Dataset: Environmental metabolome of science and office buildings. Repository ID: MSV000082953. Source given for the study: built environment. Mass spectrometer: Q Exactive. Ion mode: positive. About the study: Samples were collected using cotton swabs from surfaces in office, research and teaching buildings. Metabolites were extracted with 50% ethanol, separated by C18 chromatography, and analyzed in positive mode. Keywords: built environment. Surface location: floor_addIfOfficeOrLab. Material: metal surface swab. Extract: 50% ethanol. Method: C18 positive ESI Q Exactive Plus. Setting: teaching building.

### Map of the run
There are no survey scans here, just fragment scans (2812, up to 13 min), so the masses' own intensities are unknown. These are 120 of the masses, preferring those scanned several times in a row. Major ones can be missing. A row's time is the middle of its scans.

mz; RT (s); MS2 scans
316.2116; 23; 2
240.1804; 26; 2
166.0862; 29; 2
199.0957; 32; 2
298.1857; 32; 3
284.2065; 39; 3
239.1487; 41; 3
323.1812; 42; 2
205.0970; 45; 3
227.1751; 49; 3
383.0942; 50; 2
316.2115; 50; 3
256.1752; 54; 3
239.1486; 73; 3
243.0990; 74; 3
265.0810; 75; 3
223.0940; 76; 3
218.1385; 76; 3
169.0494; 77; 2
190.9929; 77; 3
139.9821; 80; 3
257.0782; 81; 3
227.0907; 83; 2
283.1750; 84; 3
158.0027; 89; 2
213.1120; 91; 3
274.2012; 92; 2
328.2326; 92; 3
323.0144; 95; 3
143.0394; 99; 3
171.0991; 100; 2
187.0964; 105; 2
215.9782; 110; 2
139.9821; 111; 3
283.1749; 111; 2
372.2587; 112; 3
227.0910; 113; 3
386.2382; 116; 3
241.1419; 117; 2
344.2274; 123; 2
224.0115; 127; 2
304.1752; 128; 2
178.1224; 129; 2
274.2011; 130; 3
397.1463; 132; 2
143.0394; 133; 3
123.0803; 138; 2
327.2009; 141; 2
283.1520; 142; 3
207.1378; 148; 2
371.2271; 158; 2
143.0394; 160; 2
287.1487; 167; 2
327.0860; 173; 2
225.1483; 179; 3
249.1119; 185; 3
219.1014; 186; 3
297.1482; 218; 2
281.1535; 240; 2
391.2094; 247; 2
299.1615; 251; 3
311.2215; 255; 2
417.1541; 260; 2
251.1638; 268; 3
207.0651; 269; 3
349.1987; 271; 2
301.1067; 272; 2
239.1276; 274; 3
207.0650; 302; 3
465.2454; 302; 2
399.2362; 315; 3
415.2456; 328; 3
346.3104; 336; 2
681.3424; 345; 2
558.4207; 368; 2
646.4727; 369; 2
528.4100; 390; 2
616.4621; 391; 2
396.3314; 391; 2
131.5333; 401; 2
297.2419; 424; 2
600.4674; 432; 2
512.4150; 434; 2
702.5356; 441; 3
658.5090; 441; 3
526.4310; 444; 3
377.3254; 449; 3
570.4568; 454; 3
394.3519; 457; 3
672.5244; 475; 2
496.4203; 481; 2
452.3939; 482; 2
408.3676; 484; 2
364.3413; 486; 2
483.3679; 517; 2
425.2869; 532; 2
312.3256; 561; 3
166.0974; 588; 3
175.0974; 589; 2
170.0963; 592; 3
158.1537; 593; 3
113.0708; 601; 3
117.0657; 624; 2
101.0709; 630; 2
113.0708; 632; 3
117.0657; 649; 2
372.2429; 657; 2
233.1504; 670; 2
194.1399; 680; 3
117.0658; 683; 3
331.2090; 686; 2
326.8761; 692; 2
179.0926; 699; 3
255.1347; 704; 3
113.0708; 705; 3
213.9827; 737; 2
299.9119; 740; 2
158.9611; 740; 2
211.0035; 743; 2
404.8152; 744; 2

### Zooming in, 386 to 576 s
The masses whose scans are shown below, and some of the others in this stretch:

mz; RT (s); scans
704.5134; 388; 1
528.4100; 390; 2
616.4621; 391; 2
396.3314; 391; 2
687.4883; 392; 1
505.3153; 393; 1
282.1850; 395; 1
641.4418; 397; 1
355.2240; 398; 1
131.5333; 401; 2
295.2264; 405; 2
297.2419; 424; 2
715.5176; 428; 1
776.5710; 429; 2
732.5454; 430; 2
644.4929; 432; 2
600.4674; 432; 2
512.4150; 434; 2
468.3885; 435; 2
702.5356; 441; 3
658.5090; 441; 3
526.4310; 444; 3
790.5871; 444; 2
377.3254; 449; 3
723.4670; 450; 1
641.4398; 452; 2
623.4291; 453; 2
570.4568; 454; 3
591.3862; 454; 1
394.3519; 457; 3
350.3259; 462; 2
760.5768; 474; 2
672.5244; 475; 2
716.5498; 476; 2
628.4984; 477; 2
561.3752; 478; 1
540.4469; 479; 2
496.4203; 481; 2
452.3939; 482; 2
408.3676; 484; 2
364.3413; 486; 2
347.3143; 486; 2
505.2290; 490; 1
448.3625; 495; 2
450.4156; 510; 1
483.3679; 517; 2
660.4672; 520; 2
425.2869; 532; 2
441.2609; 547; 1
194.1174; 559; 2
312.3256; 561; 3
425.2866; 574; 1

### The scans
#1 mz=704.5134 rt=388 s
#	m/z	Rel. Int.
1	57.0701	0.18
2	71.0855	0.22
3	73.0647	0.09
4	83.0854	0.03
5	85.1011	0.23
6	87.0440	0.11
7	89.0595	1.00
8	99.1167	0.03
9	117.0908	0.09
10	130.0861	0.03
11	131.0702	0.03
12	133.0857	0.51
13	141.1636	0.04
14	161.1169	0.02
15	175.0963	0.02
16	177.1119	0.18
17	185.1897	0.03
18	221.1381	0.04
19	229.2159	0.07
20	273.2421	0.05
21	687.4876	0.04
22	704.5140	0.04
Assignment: [M+NH4]+ of C34H70O13; a weak lead is CCCCCCCCCCOCCOCCOCCOCCOCCOCCOCCOCCOCCOCCOCCOCCO or something close to it. Estimated probability 0.53. Class: Organooxygen compounds.
Peak assignments: 57.0701 C4H9+ | 71.0855 C5H11+ | 73.0647 C4H9O+ | 85.1011 C6H13+ | 87.0440 C4H7O2+ | 89.0595 C4H9O2+ | 117.0908 C6H13O2+ | 133.0857 C6H13O3+ | 177.1119 C8H17O4+ | 229.2159 C14H29O2+ | 273.2421 C16H33O3+ | 704.5140 precursor

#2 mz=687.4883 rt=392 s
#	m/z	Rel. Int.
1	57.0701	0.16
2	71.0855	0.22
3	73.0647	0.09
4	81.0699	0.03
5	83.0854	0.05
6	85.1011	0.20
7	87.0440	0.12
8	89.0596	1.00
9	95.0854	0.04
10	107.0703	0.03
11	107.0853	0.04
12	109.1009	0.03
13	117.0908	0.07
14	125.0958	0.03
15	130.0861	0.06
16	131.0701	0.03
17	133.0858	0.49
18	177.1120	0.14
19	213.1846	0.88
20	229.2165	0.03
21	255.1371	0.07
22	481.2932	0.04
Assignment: Comes out with scan 1, and the two masses fit one molecule, C34H70O13, as [M+NH4]+ there and [M+H]+ here. So this ion is probably C34H71O13+.
Peak assignments: 57.0701 C4H9+ | 71.0855 C5H11+ | 73.0647 C4H9O+ | 83.0854 C6H11+ | 85.1011 C6H13+ | 87.0440 C4H7O2+ | 89.0596 C4H9O2+ | 95.0854 C7H11+ | 107.0853 C8H11+ | 117.0908 C6H13O2+ | 133.0858 C6H13O3+ | 177.1120 C8H17O4+ | 213.1846 C13H25O2+ | 255.1371 C17H19O2+
Candidates for C34H70O13 [M+H]+, with the chance of each: CCCCCCCCCCOCCOCCOCCOCCOCCOCCOCCOCCOCCOCCOCCOCCO: 0.48 | none of these: 0.52

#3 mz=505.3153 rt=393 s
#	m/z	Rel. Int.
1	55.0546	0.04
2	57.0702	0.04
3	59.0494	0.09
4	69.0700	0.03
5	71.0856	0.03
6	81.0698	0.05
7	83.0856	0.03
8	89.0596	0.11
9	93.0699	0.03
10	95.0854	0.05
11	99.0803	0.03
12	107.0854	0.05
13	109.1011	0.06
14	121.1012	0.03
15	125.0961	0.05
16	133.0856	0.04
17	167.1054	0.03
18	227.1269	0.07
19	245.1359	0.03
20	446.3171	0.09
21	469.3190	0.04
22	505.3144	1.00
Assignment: Tentative composition C29H45O7+. Estimated probability 0.81.
Peak assignments: 55.0546 C4H7+ | 57.0702 C4H9+ | 59.0494 C3H7O+ | 69.0700 C5H9+ | 71.0856 C5H11+ | 81.0698 C6H9+ | 83.0856 C6H11+ | 93.0699 C7H9+ | 95.0854 C7H11+ | 99.0803 C6H11O+ | 107.0854 C8H11+ | 109.1011 C8H13+ | 121.1012 C9H13+ | 125.0961 C8H13O+ | 227.1269 C12H19O4+ | 505.3144 precursor

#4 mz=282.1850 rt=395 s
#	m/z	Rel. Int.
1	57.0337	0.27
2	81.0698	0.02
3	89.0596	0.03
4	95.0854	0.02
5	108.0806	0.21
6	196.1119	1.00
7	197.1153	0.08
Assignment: Likely formula C19H23NO ([M+H]+, ion C19H24NO+). Estimated probability 0.98.
Peak assignments: 57.0337 C3H5O+ | 108.0806 C7H10N+ | 196.1119 C14H14N+ (loss of C5H10O)
Candidates for C19H23NO [M+H]+, with the chance of each: 2-methyl-1-(4-methylanilino)-1-phenylpentan-3-one, CCC(=O)C(C)C(Nc1ccc(C)cc1)c1ccccc1: 0.31 | none of these: 0.69

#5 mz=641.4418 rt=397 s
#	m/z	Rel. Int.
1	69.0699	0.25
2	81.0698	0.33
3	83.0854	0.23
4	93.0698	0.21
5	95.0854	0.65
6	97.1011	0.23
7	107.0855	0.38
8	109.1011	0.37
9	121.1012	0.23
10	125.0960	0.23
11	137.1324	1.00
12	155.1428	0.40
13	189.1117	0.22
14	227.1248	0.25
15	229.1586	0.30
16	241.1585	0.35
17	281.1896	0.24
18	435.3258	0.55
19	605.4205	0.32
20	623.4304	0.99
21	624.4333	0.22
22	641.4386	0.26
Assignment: Formula only (level 4): C39H60O7, [M+H]+.
Peak assignments: 69.0699 C5H9+ | 81.0698 C6H9+ | 83.0854 C6H11+ | 93.0698 C7H9+ | 95.0854 C7H11+ | 97.1011 C7H13+ | 107.0855 C8H11+ | 109.1011 C8H13+ | 121.1012 C9H13+ | 125.0960 C8H13O+ | 137.1324 C10H17+ | 155.1428 C10H19O+ | 189.1117 C9H17O4+ | 229.1586 C16H21O+ | 241.1585 C17H21O+ | 281.1896 C20H25O+ | 435.3258 C30H43O2+ | 605.4205 C39H57O5+ (loss of 2 H2O) | 623.4304 C39H59O6+ (loss of H2O) | 641.4386 precursor

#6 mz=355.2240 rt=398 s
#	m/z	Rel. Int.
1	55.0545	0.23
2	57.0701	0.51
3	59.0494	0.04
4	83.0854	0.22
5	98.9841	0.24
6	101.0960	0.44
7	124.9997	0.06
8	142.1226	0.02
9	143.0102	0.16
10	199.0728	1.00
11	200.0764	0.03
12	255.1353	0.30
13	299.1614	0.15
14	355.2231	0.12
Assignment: Likely formula C16H35O6P ([M+H]+, ion C16H36O6P+). Estimated probability 0.98. Class: Organic phosphoric acids and derivatives.
Peak assignments: 55.0545 C4H7+ | 57.0701 C4H9+ | 59.0494 C3H7O+ | 83.0854 C6H11+ | 98.9841 H4O4P+ | 101.0960 C6H13O+ | 124.9997 C2H6O4P+ | 143.0102 C2H8O5P+ | 199.0728 C6H16O5P+ | 255.1353 C10H24O5P+ | 299.1614 C12H28O6P+ (loss of C4H8) | 355.2231 precursor
Candidates for C16H35O6P [M+H]+, with the chance of each: CCCCOCCOP(=O)(OCCCC)OCCOCCCC (in silico): 0.22 | none of these: 0.78

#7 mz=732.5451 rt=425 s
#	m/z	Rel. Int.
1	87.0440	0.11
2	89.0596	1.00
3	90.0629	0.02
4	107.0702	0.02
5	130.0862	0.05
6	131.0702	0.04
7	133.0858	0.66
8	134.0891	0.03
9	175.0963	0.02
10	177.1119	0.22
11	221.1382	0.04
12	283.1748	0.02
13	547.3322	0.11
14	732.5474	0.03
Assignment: [M+NH4]+ of C36H74O13; a weak lead is CCCCCCCCCCCCOCCOCCOCCOCCOCCOCCOCCOCCOCCOCCOCCOCCO or something close to it. Estimated probability 0.52. Class: Organooxygen compounds.
Peak assignments: 87.0440 C4H7O2+ | 89.0596 C4H9O2+ | 133.0858 C6H13O3+ | 177.1119 C8H17O4+ | 547.3322 C24H51O13+ | 732.5474 precursor

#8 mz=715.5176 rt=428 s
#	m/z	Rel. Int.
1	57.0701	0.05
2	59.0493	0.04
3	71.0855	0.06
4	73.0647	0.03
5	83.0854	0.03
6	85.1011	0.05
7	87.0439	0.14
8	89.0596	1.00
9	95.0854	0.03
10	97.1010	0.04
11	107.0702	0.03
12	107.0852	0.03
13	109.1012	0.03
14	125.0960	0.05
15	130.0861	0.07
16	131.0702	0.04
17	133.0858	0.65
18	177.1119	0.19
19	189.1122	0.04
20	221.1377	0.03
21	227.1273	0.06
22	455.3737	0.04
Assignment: Elutes with scan 7, and the two masses fit one molecule, C36H74O13, as [M+NH4]+ there and [M+H]+ here. So this ion is probably C36H75O13+.
Peak assignments: 57.0701 C4H9+ | 59.0493 C3H7O+ | 71.0855 C5H11+ | 85.1011 C6H13+ | 87.0439 C4H7O2+ | 89.0596 C4H9O2+ | 97.1010 C7H13+ | 125.0960 C8H13O+ | 131.0702 C6H11O3+ | 133.0858 C6H13O3+ | 177.1119 C8H17O4+ | 227.1273 C12H19O4+

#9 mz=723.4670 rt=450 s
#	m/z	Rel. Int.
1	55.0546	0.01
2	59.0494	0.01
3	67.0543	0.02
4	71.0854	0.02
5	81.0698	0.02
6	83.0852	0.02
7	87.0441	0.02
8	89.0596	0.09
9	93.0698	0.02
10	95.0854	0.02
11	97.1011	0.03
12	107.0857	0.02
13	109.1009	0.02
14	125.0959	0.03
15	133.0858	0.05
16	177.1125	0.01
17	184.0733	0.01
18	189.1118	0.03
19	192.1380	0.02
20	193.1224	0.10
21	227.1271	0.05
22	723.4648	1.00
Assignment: Tentative formulas, best first: C40H67O11+, score 0.81. Top candidate: [M+H]+ of C40H66O11. If C40H67O11+: assigned product ions: 227.1271 C12H19O4+, 193.1224 C12H17O2+, 189.1118 C9H17O4+, 125.0959 C8H13O+, 109.1009 C8H13+, 107.0857 C8H11+, 97.1011 C7H13+, 95.0854 C7H11+, 93.0698 C7H9+, 87.0441 C4H7O2+, 83.0852 C6H11+, 81.0698 C6H9+, 71.0854 C5H11+, 67.0543 C5H7+, 59.0494 C3H7O+, 55.0546 C4H7+.

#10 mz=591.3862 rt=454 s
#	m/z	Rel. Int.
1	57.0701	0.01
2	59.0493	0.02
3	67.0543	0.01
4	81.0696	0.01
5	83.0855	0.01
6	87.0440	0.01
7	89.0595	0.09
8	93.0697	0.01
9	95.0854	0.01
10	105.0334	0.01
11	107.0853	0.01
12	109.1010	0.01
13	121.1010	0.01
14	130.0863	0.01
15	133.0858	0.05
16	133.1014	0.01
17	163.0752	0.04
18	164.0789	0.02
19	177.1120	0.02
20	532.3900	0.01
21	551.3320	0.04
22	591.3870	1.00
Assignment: [M+K]+ of C29H60O9; a weak lead is CCCCCCCCCCCCCOCCOCCOCCOCCOCCOCCOCCOCCO or something close to it. Estimated probability 0.51. Class: Organooxygen compounds. This ion alone may not settle the call.
Peak assignments: 57.0701 C4H9+ | 59.0493 C3H7O+ | 67.0543 C5H7+ | 81.0696 C6H9+ | 83.0855 C6H11+ | 87.0440 C4H7O2+ | 89.0595 C4H9O2+ | 93.0697 C7H9+ | 95.0854 C7H11+ | 105.0334 C7H5O+ | 107.0853 C8H11+ | 109.1010 C8H13+ | 121.1010 C9H13+ | 133.0858 C6H13O3+ | 133.1014 C10H13+ | 163.0752 C10H11O2+ | 177.1120 C8H17O4+ | 591.3870 precursor

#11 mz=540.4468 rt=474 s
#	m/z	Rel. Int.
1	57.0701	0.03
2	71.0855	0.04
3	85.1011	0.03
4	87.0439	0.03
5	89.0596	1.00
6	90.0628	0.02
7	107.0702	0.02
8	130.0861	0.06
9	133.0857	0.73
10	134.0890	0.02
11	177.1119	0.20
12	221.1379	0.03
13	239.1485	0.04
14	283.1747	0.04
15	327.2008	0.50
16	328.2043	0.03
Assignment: [M+NH4]+ of C28H58O8; a weak lead is CCCCCCCCCCCCCCOCCOCCOCCOCCOCCOCCOCCO or something close to it. Estimated probability 0.60. Class: Organooxygen compounds.
Peak assignments: 327.2008 C14H31O8+

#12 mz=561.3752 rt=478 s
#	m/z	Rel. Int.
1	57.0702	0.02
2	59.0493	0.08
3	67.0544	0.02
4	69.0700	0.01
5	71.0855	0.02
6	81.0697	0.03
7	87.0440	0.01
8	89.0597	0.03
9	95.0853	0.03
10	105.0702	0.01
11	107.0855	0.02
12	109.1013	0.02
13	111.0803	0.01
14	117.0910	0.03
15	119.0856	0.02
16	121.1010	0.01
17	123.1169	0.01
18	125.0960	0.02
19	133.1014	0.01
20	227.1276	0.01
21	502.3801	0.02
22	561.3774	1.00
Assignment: Elutes with scan 11, and together they fit one molecule, C28H58O8, as [M+NH4]+ there and [M+K]+ here. From this scan alone: Tentative formulas, best first: C31H54NaO7+, score 0.14. Small ions: 133.1014 C10H13+, 125.0960 C8H13O+, 123.1169 C9H15+, 121.1010 C9H13+, 119.0856 C9H11+, 117.0910 C6H13O2+, 111.0803 C7H11O+, 109.1013 C8H13+, 107.0855 C8H11+, 105.0702 C8H9+, 95.0853 C7H11+, 89.0597 C4H9O2+, 87.0440 C4H7O2+, 81.0697 C6H9+, 71.0855 C5H11+, 69.0700 C5H9+, 67.0544 C5H7+, 59.0493 C3H7O+, 57.0702 C4H9+.

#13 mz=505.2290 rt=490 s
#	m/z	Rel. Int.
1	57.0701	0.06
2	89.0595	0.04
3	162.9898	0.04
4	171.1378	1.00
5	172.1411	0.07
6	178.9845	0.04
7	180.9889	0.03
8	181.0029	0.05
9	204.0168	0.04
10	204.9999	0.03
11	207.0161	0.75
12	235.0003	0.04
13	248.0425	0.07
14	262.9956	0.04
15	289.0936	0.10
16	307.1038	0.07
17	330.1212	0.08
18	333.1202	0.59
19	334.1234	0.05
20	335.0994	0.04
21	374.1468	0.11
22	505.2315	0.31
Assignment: Small ions: 171.1378 C10H19O2+, 57.0701 C4H9+.

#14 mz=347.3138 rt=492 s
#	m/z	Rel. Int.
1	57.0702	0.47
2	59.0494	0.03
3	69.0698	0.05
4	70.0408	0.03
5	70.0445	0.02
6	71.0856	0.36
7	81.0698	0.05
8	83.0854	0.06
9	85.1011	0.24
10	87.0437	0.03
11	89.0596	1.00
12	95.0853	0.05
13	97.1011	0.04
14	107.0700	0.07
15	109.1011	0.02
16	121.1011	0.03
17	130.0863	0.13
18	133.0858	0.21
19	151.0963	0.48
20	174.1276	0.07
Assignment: [M+H]+ of C20H42O4; a weak lead is 2-[2-(2-tetradecoxyethoxy)ethoxy]ethanol, CCCCCCCCCCCCCCOCCOCCOCCO or something close to it. Estimated probability 0.70. Class: Organooxygen compounds.
Peak assignments: 57.0702 C4H9+ | 69.0698 C5H9+ | 71.0856 C5H11+ | 81.0698 C6H9+ | 83.0854 C6H11+ | 85.1011 C6H13+ | 95.0853 C7H11+ | 97.1011 C7H13+ | 107.0700 C4H11O3+ | 151.0963 C6H15O4+

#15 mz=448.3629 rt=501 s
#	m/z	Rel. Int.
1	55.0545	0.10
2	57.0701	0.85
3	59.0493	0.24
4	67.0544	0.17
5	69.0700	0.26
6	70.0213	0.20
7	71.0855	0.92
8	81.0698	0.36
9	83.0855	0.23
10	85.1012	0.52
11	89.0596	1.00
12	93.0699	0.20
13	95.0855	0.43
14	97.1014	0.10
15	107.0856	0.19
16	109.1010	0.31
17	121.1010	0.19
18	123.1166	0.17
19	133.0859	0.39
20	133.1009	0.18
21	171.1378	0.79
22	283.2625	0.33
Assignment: Tentative composition C24H50NO6+. This ion alone may not settle the call. Estimated probability 0.81.
Peak assignments: 55.0545 C4H7+ | 57.0701 C4H9+ | 59.0493 C3H7O+ | 67.0544 C5H7+ | 69.0700 C5H9+ | 71.0855 C5H11+ | 81.0698 C6H9+ | 83.0855 C6H11+ | 85.1012 C6H13+ | 93.0699 C7H9+ | 95.0855 C7H11+ | 97.1014 C7H13+ | 107.0856 C8H11+ | 109.1010 C8H13+ | 121.1010 C9H13+ | 123.1166 C9H15+ | 133.1009 C10H13+ | 171.1378 C10H19O2+ | 283.2625 C18H35O2+

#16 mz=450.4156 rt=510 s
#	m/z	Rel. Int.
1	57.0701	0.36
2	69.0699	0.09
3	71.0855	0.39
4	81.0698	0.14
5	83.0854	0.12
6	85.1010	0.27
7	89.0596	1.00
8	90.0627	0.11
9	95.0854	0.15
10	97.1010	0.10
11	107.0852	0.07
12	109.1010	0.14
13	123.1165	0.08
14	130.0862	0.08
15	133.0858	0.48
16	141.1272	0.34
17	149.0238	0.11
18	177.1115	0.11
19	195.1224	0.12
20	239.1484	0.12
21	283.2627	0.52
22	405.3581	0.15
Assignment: [M+NH4]+ of C25H52O5; a weak lead is 2-[2-[2-(2-heptadecoxyethoxy)ethoxy]ethoxy]ethanol, CCCCCCCCCCCCCCCCCOCCOCCOCCOCCO or something close to it. Estimated probability 0.60.
Peak assignments: 57.0701 C4H9+ | 69.0699 C5H9+ | 71.0855 C5H11+ | 81.0698 C6H9+ | 83.0854 C6H11+ | 85.1010 C6H13+ | 95.0854 C7H11+ | 97.1010 C7H13+ | 107.0852 C8H11+ | 109.1010 C8H13+ | 123.1165 C9H15+ | 141.1272 C9H17O+ | 195.1224 C8H19O5+ | 405.3581 C23H49O5+ (loss of C2H7N)

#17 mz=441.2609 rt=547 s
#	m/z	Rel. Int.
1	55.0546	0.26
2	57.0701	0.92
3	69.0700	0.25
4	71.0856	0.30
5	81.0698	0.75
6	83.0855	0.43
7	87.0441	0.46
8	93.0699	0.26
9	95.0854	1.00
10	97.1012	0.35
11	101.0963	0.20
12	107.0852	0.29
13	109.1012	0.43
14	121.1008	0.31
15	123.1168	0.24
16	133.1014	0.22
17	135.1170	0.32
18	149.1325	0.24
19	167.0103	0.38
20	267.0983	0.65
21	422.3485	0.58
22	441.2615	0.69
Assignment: Tentative formulas, best first: C20H42O8P+, score 0.73; C25H38NaO5+, score 0.08. Top candidate: [M+H]+ of C20H41O8P. If C20H42O8P+: fragment formulas: 267.0983 C10H20O6P+, 167.0103 C4H8O5P+, 149.1325 C11H17+, 135.1170 C10H15+, 133.1014 C10H13+, 123.1168 C9H15+, 121.1008 C9H13+, 109.1012 C8H13+, 107.0852 C8H11+, 101.0963 C6H13O+, 97.1012 C7H13+, 95.0854 C7H11+, 93.0699 C7H9+, 87.0441 C4H7O2+, 83.0855 C6H11+, 81.0698 C6H9+, 71.0856 C5H11+, 69.0700 C5H9+, 57.0701 C4H9+, 55.0546 C4H7+.

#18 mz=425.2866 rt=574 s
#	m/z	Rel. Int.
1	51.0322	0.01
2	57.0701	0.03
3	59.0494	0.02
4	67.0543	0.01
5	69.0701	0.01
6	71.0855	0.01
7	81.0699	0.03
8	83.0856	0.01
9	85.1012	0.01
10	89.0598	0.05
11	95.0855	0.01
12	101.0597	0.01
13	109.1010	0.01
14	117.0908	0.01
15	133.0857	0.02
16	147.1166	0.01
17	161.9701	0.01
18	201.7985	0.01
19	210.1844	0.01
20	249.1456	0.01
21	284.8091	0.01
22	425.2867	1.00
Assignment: [M+Na]+ of C22H42O6; a weak lead is Span 40, CCCCCCCCCCCCCCCC(=O)OCC(O)C1OCC(O)C1O or something close to it. A better scan would help confirm this. Estimated probability 0.56.
Peak assignments: 57.0701 C4H9+ | 59.0494 C3H7O+ | 67.0543 C5H7+ | 69.0701 C5H9+ | 71.0855 C5H11+ | 81.0699 C6H9+ | 83.0856 C6H11+ | 85.1012 C6H13+ | 95.0855 C7H11+ | 101.0597 C5H9O2+ | 109.1010 C8H13+ | 117.0908 C6H13O2+ | 147.1166 C11H15+ | 249.1456 C13H22NaO3+ | 425.2867 precursor

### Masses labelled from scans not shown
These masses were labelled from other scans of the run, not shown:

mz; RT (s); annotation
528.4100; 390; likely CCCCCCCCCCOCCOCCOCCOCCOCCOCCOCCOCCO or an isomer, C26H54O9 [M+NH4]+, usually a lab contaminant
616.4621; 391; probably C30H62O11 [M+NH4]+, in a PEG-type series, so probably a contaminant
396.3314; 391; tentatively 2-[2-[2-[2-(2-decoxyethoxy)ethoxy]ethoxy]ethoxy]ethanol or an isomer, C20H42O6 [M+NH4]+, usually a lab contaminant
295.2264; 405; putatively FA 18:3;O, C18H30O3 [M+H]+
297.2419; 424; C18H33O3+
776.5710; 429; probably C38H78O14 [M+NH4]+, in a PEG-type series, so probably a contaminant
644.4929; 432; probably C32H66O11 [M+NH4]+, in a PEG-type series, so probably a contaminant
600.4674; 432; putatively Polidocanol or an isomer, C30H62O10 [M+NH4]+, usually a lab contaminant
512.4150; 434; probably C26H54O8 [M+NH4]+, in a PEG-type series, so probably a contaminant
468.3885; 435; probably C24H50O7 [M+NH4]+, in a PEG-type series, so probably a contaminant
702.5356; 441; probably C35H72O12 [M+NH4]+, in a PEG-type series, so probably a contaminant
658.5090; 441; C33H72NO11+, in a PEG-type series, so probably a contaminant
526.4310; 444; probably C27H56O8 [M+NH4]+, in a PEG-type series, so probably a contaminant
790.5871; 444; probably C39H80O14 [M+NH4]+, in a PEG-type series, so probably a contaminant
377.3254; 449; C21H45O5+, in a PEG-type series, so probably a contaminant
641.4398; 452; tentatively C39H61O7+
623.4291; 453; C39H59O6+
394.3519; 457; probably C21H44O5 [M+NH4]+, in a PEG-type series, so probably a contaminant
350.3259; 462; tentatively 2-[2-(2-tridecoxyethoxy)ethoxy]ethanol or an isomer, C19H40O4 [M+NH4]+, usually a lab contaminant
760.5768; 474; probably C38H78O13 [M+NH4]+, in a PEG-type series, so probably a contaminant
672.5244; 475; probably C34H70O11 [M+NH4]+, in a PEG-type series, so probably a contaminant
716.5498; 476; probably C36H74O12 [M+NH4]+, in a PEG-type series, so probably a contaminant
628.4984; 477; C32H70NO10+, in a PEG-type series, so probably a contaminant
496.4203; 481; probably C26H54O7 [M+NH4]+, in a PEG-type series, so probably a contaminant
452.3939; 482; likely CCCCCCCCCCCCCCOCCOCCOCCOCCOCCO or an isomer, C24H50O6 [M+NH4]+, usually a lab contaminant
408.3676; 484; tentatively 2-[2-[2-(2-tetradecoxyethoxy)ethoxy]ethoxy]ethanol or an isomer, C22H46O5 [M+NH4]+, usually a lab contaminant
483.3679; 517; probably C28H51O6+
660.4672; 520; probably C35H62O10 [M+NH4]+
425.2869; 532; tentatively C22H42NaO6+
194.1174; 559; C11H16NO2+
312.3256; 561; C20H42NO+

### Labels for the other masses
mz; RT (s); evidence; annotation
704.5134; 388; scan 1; tentatively CCCCCCCCCCOCCOCCOCCOCCOCCOCCOCCOCCOCCOCCOCCOCCO or an isomer, C34H70O13 [M+NH4]+, usually a lab contaminant
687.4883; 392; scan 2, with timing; probably [M+H]+ of the molecule that gives 704.5134 (C34H70O13), usually a lab contaminant
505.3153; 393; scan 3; tentatively C29H45O7+
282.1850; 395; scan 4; probably C19H23NO [M+H]+
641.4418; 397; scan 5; probably C39H60O7 [M+H]+
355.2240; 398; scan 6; probably C16H35O6P [M+H]+
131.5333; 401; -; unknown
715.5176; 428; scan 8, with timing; probably [M+H]+ of the molecule that gives 732.5454 (C36H74O13), usually a lab contaminant
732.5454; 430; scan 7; tentatively CCCCCCCCCCCCOCCOCCOCCOCCOCCOCCOCCOCCOCCOCCOCCOCCO or an isomer, C36H74O13 [M+NH4]+, usually a lab contaminant
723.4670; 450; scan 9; unknown
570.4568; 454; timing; probably [M+NH4]+ of the molecule that gives 591.3862 (tentatively CCCCCCCCCCCCCOCCOCCOCCOCCOCCOCCOCCOCCO or an isomer), usually a lab contaminant
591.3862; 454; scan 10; tentatively CCCCCCCCCCCCCOCCOCCOCCOCCOCCOCCOCCOCCO or an isomer, C29H60O9 [M+K]+, usually a lab contaminant
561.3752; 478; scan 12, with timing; probably [M+K]+ of the molecule that gives 540.4469 (tentatively CCCCCCCCCCCCCCOCCOCCOCCOCCOCCOCCOCCO or an isomer), usually a lab contaminant
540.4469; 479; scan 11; tentatively CCCCCCCCCCCCCCOCCOCCOCCOCCOCCOCCOCCO or an isomer, C28H58O8 [M+NH4]+, usually a lab contaminant
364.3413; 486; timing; probably [M+NH4]+ of the molecule that gives 347.3143 (tentatively 2-[2-(2-tetradecoxyethoxy)ethoxy]ethanol or an isomer), usually a lab contaminant
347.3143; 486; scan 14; tentatively 2-[2-(2-tetradecoxyethoxy)ethoxy]ethanol or an isomer, C20H42O4 [M+H]+, usually a lab contaminant
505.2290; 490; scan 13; unknown
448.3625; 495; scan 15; tentatively C24H50NO6+
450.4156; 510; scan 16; tentatively 2-[2-[2-(2-heptadecoxyethoxy)ethoxy]ethoxy]ethanol or an isomer, C25H52O5 [M+NH4]+, usually a lab contaminant
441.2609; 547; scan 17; unknown
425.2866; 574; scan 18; tentatively Span 40 or an isomer, C22H42O6 [M+Na]+, usually a lab contaminant

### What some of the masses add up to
- At 388 s, 2 masses probably come from one molecule, tentatively CCCCCCCCCCOCCOCCOCCOCCOCCOCCOCCOCCOCCOCCOCCOCCO or an isomer (C34H70O13), usually a lab contaminant: 704.5134 [M+NH4]+ and 687.4883 [M+H]+.
- At 430 s, 2 masses probably come from one molecule, tentatively CCCCCCCCCCCCOCCOCCOCCOCCOCCOCCOCCOCCOCCOCCOCCOCCO or an isomer (C36H74O13), usually a lab contaminant: 732.5454 [M+NH4]+ and 715.5176 [M+H]+.
- At 454 s, 2 masses probably come from one molecule, tentatively CCCCCCCCCCCCCOCCOCCOCCOCCOCCOCCOCCOCCO or an isomer (C29H60O9), usually a lab contaminant: 591.3862 [M+K]+ and 570.4568 [M+NH4]+.
- At 479 s, 2 masses probably come from one molecule, tentatively CCCCCCCCCCCCCCOCCOCCOCCOCCOCCOCCOCCO or an isomer (C28H58O8), usually a lab contaminant: 540.4469 [M+NH4]+ and 561.3752 [M+K]+.
- At 486 s, 2 masses probably come from one molecule, tentatively 2-[2-(2-tetradecoxyethoxy)ethoxy]ethanol or an isomer (C20H42O4), usually a lab contaminant: 347.3143 [M+H]+ and 364.3413 [M+NH4]+.